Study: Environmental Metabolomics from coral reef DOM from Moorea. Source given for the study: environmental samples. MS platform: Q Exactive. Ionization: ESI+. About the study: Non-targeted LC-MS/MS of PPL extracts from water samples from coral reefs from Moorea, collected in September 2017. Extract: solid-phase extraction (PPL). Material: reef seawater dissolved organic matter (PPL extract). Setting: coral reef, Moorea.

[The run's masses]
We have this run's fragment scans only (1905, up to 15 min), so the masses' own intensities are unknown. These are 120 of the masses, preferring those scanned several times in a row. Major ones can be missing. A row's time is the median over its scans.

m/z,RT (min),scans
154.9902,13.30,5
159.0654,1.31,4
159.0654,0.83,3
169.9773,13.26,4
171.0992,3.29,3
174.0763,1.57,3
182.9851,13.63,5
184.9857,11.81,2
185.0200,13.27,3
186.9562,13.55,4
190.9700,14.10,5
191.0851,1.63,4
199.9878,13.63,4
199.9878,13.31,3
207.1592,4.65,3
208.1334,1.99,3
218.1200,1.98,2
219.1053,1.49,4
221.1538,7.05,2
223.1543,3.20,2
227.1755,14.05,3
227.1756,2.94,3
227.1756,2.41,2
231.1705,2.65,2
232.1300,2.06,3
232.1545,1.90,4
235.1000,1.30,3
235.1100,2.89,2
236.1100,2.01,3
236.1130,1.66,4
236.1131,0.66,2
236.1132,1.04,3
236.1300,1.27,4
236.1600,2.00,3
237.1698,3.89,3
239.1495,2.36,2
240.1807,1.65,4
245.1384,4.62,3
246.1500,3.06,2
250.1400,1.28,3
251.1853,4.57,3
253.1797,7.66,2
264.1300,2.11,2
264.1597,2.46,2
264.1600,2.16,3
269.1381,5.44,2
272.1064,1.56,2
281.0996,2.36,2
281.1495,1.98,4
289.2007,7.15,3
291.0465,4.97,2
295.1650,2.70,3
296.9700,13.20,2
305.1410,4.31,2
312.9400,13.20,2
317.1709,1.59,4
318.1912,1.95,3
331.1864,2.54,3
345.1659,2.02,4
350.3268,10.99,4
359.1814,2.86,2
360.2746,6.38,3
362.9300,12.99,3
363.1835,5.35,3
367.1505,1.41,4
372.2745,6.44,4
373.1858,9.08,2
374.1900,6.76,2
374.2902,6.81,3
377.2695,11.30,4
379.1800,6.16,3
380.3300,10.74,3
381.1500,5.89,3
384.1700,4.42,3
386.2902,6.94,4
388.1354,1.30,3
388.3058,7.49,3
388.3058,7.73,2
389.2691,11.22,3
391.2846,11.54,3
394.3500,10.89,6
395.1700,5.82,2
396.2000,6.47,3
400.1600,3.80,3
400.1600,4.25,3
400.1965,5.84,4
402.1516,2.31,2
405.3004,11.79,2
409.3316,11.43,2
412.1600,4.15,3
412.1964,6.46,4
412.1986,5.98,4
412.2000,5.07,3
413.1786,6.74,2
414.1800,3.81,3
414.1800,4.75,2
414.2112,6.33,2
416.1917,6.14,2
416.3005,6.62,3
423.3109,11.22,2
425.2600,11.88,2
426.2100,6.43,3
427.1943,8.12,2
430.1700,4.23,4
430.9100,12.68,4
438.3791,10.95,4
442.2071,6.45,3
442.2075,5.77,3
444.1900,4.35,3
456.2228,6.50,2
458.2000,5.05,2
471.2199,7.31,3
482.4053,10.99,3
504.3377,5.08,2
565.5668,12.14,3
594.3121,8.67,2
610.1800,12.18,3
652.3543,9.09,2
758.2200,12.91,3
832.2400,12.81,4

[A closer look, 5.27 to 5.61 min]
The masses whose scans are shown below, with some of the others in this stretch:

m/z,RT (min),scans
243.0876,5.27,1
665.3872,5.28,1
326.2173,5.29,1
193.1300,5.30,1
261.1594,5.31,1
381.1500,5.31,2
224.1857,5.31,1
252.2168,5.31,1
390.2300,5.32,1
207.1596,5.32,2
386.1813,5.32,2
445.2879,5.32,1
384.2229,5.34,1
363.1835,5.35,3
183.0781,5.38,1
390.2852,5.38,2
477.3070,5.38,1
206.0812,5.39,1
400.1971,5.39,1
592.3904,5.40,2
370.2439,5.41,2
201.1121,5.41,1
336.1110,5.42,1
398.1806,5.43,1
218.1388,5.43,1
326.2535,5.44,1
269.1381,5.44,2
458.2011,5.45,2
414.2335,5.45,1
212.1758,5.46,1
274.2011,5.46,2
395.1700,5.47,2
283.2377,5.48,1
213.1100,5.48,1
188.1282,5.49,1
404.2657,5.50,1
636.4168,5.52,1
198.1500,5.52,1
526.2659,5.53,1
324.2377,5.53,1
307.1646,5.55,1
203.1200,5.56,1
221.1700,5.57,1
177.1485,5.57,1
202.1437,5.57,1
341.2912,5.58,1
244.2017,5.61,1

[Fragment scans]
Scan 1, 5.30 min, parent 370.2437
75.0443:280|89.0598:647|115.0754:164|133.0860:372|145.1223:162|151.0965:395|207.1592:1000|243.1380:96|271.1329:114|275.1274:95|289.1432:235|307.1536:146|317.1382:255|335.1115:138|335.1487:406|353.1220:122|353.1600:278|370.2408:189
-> Tentative composition C16H36NO8+. Confidence 0.56.
Peak assignments: 75.0443 C3H7O2+ | 89.0598 C4H9O2+ | 115.0754 C6H11O2+ | 133.0860 C6H13O3+ | 145.1223 C8H17O2+ | 151.0965 C6H15O4+ | 207.1592 C10H23O4+ loss of C6H13NO4 | 370.2408 C16H36NO8+ precursor

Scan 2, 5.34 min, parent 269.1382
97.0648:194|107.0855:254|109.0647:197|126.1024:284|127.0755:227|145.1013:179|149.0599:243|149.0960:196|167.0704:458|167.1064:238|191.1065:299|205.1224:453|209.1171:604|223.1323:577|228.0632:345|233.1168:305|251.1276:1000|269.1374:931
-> Ion formula C14H21O5+; adduct and structure open. Confidence 1.00.
Peak assignments: 97.0648 C6H9O+ loss of C8H12O4 | 107.0855 C8H11+ loss of C6H10O5 | 109.0647 C7H9O+ loss of C7H12O4 | 127.0755 C7H11O2+ loss of C7H10O3 | 145.1013 C11H13+ loss of C3H8O5 | 149.0599 C9H9O2+ loss of C5H12O3 | 149.0960 C10H13O+ loss of C4H8O4 | 167.0704 C9H11O3+ loss of C5H10O2 | 167.1064 C10H15O2+ loss of C4H6O3 | 191.1065 C12H15O2+ loss of C2H6O3 | 205.1224 C13H17O2+ loss of CH2O2 + H2O | 209.1171 C12H17O3+ loss of C2H4O2 | 223.1323 C13H19O3+ loss of CH2O2 | 233.1168 C14H17O3+ loss of 2 H2O | 251.1276 C14H19O4+ loss of H2O | 269.1374 C14H21O5+ precursor

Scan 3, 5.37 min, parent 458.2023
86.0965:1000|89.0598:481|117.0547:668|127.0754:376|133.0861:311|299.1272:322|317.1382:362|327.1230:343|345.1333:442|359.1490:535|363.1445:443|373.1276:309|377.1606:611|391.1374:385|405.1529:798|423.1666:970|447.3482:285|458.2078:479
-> Ion formula C21H32NO10+; adduct and structure open. Confidence 0.99.
Peak assignments: 89.0598 C4H9O2+ | 117.0547 C5H9O3+ | 127.0754 C7H11O2+ | 133.0861 C6H13O3+ | 299.1272 C18H19O4+ | 317.1382 C18H21O5+ | 327.1230 C19H19O5+ | 345.1333 C19H21O6+ | 359.1490 C20H23O6+ | 363.1445 C19H23O7+ | 373.1276 C20H21O7+ | 377.1606 C20H25O7+

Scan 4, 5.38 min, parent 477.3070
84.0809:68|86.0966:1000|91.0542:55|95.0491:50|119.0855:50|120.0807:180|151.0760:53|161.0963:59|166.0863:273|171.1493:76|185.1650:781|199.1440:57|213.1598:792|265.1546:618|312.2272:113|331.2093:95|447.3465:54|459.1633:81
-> Ion C25H41N4O5+, likely [M+H]+ of C25H40N4O5; structure open. Confidence 0.97. Likely class: Polypeptides.
Possible structures for C25H40N4O5 [M+H]+ (probability): CC(C)CC(N)C(=O)NC(C(=O)NC(C(=O)NC(Cc1ccccc1)C(=O)O)C(C)C)C(C)C (in silico) 0.11 | CCC(C)C(N)C(=O)NC(C(=O)NC(C(=O)NC(Cc1ccccc1)C(=O)O)C(C)C)C(C)C (in silico) 0.07 | not listed 0.82
Peak assignments: 84.0809 C5H10N+ | 86.0966 C5H12N+ | 91.0542 C7H7+ | 95.0491 C6H7O+ | 119.0855 C9H11+ | 120.0807 C8H10N+ | 151.0760 C9H11O2+ | 161.0963 C11H13O+ | 166.0863 C9H12NO2+ | 171.1493 C9H19N2O+ | 185.1650 C10H21N2O+ | 199.1440 C10H19N2O2+ | 213.1598 C11H21N2O2+ | 265.1546 C14H21N2O3+ | 312.2272 C16H30N3O3+ loss of C9H11NO2

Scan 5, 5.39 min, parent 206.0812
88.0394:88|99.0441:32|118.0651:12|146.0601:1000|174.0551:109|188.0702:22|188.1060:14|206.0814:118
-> Ion C11H12NO3+, likely [M+H]+ of C11H11NO3; structure open. Confidence 0.86.
Peak assignments: 88.0394 C3H6NO2+ loss of C8H6O | 146.0601 C9H8NO+ loss of C2H4O2 | 174.0551 C10H8NO2+ loss of CH4O | 206.0814 C11H12NO3+ precursor

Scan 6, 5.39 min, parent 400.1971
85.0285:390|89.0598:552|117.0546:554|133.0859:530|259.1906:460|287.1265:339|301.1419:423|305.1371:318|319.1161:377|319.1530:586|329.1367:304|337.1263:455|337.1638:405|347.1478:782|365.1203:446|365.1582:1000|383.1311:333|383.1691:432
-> Ion formula C19H30NO8+; adduct and structure open.

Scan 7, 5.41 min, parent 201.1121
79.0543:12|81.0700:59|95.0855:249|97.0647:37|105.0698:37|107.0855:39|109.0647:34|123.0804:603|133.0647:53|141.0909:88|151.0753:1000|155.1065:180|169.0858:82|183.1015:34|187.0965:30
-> Ion formula C10H17O4+; adduct and structure open. Possibly formed in the source. Confidence 1.00.
Peak assignments: 81.0700 C6H9+ loss of C4H8O4 | 95.0855 C7H11+ loss of C3H6O4 | 123.0804 C8H11O+ loss of C2H6O3 | 133.0647 C9H9O+ | 141.0909 C8H13O2+ loss of C2H4O2 | 151.0753 C9H11O2+ | 155.1065 C9H15O2+ loss of CH2O2 | 169.0858 C9H13O3+ loss of CH4O

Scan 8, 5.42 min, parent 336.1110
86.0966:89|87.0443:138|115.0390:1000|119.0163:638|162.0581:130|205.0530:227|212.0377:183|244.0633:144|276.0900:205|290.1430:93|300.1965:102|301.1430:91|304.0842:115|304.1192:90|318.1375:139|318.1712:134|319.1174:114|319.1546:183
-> Ion C13H22NO7S+, likely [M+H]+ of C13H21NO7S; structure open. Confidence 0.95.
Possible structures for C13H21NO7S [M+H]+ (probability): COC(=O)CCSCC(NC(=O)CCC(=O)OC)C(=O)OC (in silico) 0.17 | not listed 0.83
Peak assignments: 86.0966 C5H12N+ | 87.0443 C4H7O2+ | 115.0390 C5H7O3+ | 119.0163 C4H7O2S+ | 162.0581 C6H12NO2S+ loss of C7H10O5 | 205.0530 C8H13O4S+ loss of C5H9NO3 | 244.0633 C10H14NO4S+ loss of C3H8O3 | 276.0900 C11H18NO5S+ loss of C2H4O2 | 304.0842 C12H18NO6S+ loss of CH4O

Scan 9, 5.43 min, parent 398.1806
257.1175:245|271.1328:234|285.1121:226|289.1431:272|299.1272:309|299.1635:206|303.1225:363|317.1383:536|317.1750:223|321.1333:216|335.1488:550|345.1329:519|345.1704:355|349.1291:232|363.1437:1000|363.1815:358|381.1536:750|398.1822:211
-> Ion formula C19H28NO8+; adduct and structure open. Confidence 1.00.
Peak assignments: 257.1175 C16H17O3+ | 271.1328 C17H19O3+ | 285.1121 C17H17O4+ | 289.1431 C17H21O4+ loss of C2H7NO4 | 299.1272 C18H19O4+ | 303.1225 C17H19O5+ | 317.1383 C18H21O5+ | 321.1333 C17H21O6+ loss of C2H7NO2 | 335.1488 C18H23O6+ loss of CH5NO2 | 345.1329 C19H21O6+ loss of 2 H2O + NH3 | 349.1291 C18H21O7+ | 363.1437 C19H23O7+ loss of H2O + NH3 | 381.1536 C19H25O8+ loss of NH3 | 398.1822 C19H28NO8+ precursor

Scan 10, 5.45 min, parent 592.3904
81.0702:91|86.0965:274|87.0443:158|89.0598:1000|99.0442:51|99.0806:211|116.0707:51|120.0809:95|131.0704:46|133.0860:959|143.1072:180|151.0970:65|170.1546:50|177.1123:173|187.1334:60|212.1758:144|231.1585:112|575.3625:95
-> Ion formula C26H58NO13+; adduct and structure open. Confidence 0.99.
Peak assignments: 81.0702 C6H9+ | 87.0443 C4H7O2+ | 89.0598 C4H9O2+ | 99.0442 C5H7O2+ | 99.0806 C6H11O+ | 131.0704 C6H11O3+ | 133.0860 C6H13O3+ | 143.1072 C8H15O2+ | 151.0970 C6H15O4+ | 170.1546 C10H20NO+ | 177.1123 C8H17O4+ | 187.1334 C10H19O3+ | 231.1585 C12H23O4+ | 575.3625 C26H55O13+ loss of NH3

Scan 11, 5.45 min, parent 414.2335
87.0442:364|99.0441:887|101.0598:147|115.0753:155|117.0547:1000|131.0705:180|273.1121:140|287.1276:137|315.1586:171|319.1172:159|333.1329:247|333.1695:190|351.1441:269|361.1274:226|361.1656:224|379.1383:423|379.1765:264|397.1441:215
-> Tentative composition C17H36NO10+. A better scan would help confirm this. Much of the strong signal is not assigned to this ion.

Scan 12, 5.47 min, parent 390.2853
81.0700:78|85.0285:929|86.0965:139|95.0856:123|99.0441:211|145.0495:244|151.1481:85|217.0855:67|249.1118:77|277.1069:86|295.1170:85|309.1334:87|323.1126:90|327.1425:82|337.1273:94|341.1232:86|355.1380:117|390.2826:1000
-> acylcarnitine; CAR 13:0;O2; C20H39NO6; [M+H]+. Only the carbons, unsaturation and extra oxygens of the chain are known.
Peak assignments: 81.0700 C6H9+ | 85.0285 C4H5O2+ | 86.0965 C5H12N+ | 95.0856 C7H11+ | 99.0441 C5H7O2+ | 145.0495 C6H9O4+ | 151.1481 C11H19+ | 390.2826 C20H40NO6+ precursor

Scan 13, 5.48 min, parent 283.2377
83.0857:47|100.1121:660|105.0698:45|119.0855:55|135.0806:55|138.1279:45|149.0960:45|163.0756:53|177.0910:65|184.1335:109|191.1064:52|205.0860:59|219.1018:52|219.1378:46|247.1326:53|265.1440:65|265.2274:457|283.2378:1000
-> Ion C16H31N2O2+, likely [M+H]+ of C16H30N2O2; structure open. A better scan would help confirm this. Confidence 0.80.
Possible structures for C16H30N2O2 [M+H]+ (probability): 1,8-diazacyclooctadecane-9,18-dione, O=C1CCCCCCCCC(=O)NCCCCCCN1 0.41 | not listed 0.59
Peak assignments: 83.0857 C6H11+ | 100.1121 C6H14N+ loss of C10H17NO2 | 105.0698 C8H9+ | 119.0855 C9H11+ | 135.0806 C9H11O+ | 138.1279 C9H16N+ loss of C7H15NO2 | 149.0960 C10H13O+ | 184.1335 C10H18NO2+ loss of C6H13N | 265.2274 C16H29N2O+ loss of H2O | 283.2378 C16H31N2O2+ precursor

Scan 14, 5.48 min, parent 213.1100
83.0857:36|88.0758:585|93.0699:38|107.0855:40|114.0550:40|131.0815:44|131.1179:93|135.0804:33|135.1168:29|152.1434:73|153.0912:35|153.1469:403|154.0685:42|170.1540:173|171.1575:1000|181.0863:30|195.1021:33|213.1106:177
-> Small ions: 131.1179 C6H15N2O+, 88.0758 C4H10NO+.

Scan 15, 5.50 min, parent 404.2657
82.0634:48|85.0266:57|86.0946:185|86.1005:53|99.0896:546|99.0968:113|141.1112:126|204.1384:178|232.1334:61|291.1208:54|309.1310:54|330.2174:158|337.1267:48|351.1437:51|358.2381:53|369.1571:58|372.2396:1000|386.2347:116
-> Ion C21H34N5O3+, likely [M+H]+ of C21H33N5O3; structure open. A better scan would help confirm this. Confidence 0.72.
Peak assignments: 204.1384 C13H18NO+ | 232.1334 C14H18NO2+ loss of C7H16N4O | 330.2174 C19H28N3O2+ loss of C2H6N2O | 372.2396 C20H30N5O2+ loss of CH4O

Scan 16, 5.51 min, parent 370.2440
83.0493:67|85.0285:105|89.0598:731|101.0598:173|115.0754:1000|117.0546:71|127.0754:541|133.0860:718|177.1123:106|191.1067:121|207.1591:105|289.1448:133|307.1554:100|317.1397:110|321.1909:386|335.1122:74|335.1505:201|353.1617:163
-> Ion C16H36NO8+, likely [M+NH4]+ of C16H32O8; structure open. Confidence 0.96.
Peak assignments: 83.0493 C5H7O+ | 85.0285 C4H5O2+ | 89.0598 C4H9O2+ | 101.0598 C5H9O2+ | 115.0754 C6H11O2+ | 117.0546 C5H9O3+ | 127.0754 C7H11O2+ | 133.0860 C6H13O3+ | 177.1123 C8H17O4+ loss of C8H19NO4 | 191.1067 C12H15O2+ | 207.1591 C10H23O4+ loss of C6H13NO4 | 321.1909 C15H29O7+

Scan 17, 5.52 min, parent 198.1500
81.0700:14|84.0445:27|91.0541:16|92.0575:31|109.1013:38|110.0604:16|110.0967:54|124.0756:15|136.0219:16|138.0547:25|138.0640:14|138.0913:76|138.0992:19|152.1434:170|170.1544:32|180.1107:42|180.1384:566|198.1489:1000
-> Losses from the precursor: H2O to 180.1384, CH2O2 to 152.1434. Small ions: 170.1544 C10H20NO+, 152.1434 C10H18N+, 138.0913 C8H12NO+, 110.0967 C7H12N+, 109.1013 C8H13+.

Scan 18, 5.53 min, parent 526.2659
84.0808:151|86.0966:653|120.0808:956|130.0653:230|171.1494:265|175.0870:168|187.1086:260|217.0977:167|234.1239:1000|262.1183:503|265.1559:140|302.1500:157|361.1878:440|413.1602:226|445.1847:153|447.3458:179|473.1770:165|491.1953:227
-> Ion C27H36N5O6+, likely [M+H]+ of C27H35N5O6; structure open. Confidence 0.74.
Peak assignments: 84.0808 C5H10N+ | 86.0966 C5H12N+ | 120.0808 C8H10N+ | 130.0653 C9H8N+ | 171.1494 C9H19N2O+ | 175.0870 C10H11N2O+ | 187.1086 C8H15N2O3+ | 217.0977 C12H13N2O2+ | 234.1239 C12H16N3O2+ | 262.1183 C13H16N3O3+ | 302.1500 C16H20N3O3+ | 361.1878 C18H25N4O4+ loss of C9H11NO2 | 413.1602 C24H21N4O3+

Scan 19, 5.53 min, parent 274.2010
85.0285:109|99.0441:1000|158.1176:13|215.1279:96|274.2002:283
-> Ion formula C14H28NO4+; adduct and structure open. Confidence 0.96.
Peak assignments: 85.0285 C4H5O2+ loss of C10H23NO2 | 99.0441 C5H7O2+ loss of C9H21NO2 | 215.1279 C11H19O4+ loss of C3H9N | 274.2002 C14H28NO4+ precursor

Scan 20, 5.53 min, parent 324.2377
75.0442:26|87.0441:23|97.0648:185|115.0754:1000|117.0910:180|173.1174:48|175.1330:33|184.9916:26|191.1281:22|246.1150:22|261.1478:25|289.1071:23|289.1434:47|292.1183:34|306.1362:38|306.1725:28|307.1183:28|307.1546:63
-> Ion C15H34NO6+, likely [M+NH4]+ of C15H30O6; structure open. Confidence 0.99.
Peak assignments: 97.0648 C6H9O+ | 115.0754 C6H11O2+ | 117.0910 C6H13O2+ | 173.1174 C9H17O3+

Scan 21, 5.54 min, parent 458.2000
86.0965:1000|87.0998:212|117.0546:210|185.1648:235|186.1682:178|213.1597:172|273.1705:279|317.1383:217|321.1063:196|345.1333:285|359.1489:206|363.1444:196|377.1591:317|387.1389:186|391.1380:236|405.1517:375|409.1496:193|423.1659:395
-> Small ions: 117.0546 C5H9O3+, 86.0965 C5H12N+.

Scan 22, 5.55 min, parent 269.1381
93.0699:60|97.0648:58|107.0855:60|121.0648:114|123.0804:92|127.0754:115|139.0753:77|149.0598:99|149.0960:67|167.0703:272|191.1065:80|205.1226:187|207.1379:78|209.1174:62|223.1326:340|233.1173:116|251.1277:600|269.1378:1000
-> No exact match. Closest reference: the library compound, CC(C(=O)O)=C1CCC2(C)CCC(O)C(C)C2C1=O ([M+H]+ 267.1591), shifted by +1.9793 (+O -CH2). So [M+H]+ of C14H20O5. The formula is firmer than the structure.
Peak assignments: 93.0699 C7H9+ loss of C7H12O5 | 97.0648 C6H9O+ loss of C8H12O4 | 107.0855 C8H11+ loss of C6H10O5 | 121.0648 C8H9O+ loss of C6H12O4 | 123.0804 C8H11O+ loss of C6H10O4 | 127.0754 C7H11O2+ loss of C7H10O3 | 139.0753 C8H11O2+ loss of C6H10O3 | 149.0598 C9H9O2+ loss of C5H12O3 | 149.0960 C10H13O+ loss of C4H8O4 | 191.1065 C12H15O2+ loss of C2H6O3 | 205.1226 C13H17O2+ loss of CH2O2 + H2O | 207.1379 C13H19O2+ loss of CH2O3 | 209.1174 C12H17O3+ loss of C2H4O2 | 223.1326 C13H19O3+ loss of CH2O2 | 233.1173 C14H17O3+ loss of 2 H2O | 251.1277 C14H19O4+ loss of H2O | 269.1378 C14H21O5+ precursor

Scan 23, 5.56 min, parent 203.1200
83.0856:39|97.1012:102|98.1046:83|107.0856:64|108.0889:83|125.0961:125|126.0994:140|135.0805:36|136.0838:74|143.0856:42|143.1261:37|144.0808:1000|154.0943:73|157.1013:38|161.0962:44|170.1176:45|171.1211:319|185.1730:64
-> Small ions: 125.0961 C8H13O+, 97.1012 C7H13+.

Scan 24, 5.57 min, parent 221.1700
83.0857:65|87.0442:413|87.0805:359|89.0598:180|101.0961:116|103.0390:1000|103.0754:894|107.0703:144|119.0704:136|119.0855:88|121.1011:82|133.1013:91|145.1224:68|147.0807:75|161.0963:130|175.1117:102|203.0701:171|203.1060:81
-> Small ions: 101.0961 C6H13O+, 87.0805 C5H11O+.

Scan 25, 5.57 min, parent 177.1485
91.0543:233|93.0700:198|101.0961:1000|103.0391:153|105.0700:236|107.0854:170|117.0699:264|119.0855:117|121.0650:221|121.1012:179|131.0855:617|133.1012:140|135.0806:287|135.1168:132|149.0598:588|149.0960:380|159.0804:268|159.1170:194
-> Ion C9H21O3+, likely [M+H]+ of C9H20O3; structure open.

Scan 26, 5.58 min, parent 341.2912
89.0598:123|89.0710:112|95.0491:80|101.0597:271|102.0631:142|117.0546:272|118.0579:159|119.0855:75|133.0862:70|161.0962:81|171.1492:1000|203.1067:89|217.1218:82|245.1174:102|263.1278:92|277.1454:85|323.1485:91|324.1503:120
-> Tentative composition C18H37N4O2+. Confidence 0.88.
Peak assignments: 89.0710 C3H9N2O+ | 95.0491 C6H7O+ | 101.0597 C5H9O2+ | 119.0855 C9H11+ | 161.0962 C11H13O+ | 171.1492 C9H19N2O+ loss of C9H18N2O

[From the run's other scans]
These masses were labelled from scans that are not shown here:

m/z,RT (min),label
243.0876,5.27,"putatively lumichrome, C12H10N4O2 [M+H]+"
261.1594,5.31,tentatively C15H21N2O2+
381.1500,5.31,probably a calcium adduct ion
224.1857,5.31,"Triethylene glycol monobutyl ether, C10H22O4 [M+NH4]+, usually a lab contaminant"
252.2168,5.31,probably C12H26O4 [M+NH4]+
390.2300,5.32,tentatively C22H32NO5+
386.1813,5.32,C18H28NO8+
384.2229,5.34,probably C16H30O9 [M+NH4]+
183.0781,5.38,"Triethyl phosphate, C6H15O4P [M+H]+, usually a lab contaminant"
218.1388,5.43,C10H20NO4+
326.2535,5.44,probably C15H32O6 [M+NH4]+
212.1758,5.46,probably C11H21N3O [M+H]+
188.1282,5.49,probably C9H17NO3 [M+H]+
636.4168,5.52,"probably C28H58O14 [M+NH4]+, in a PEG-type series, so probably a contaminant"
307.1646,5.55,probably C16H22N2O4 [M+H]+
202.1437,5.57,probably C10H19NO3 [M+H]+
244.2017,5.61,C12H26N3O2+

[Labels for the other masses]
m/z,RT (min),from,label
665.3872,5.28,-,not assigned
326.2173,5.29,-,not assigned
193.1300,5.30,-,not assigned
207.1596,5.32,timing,"probably [M+H]+ of the molecule that gives 224.1857 (Triethylene glycol monobutyl ether), usually a lab contaminant"
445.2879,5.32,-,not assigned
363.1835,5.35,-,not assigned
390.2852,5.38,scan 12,"CAR 13:0;O2, C20H39NO6 [M+H]+"
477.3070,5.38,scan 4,probably C25H40N4O5 [M+H]+
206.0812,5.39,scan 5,probably C11H11NO3 [M+H]+
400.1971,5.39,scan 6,probably C19H30NO8+
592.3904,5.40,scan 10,"C26H58NO13+, in a PEG-type series, so probably a contaminant"
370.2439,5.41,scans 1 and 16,probably C16H32O8 [M+NH4]+
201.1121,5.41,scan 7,C10H17O4+
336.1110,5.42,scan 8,probably C13H21NO7S [M+H]+
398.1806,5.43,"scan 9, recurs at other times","C19H28NO8+ (perhaps background, or a peak's tail)"
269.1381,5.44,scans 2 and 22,probably C14H20O5 [M+H]+
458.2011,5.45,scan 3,C21H32NO10+
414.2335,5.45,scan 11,tentatively C17H36NO10+ (the spectrum may be mixed)
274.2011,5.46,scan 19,C14H28NO4+
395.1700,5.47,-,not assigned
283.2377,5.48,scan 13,probably C16H30N2O2 [M+H]+
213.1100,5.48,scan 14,not assigned
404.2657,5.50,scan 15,probably C21H33N5O3 [M+H]+
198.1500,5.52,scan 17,not assigned
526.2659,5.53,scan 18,probably C27H35N5O6 [M+H]+
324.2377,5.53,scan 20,probably C15H30O6 [M+NH4]+
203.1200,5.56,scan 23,not assigned
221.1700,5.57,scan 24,not assigned
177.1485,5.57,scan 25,probably C9H20O3 [M+H]+
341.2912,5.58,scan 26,tentatively C18H37N4O2+

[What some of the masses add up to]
- At 5.31 min, 2 masses probably come from one molecule, Triethylene glycol monobutyl ether (C10H22O4), usually a lab contaminant: 224.1857 [M+NH4]+ and 207.1596 [M+H]+.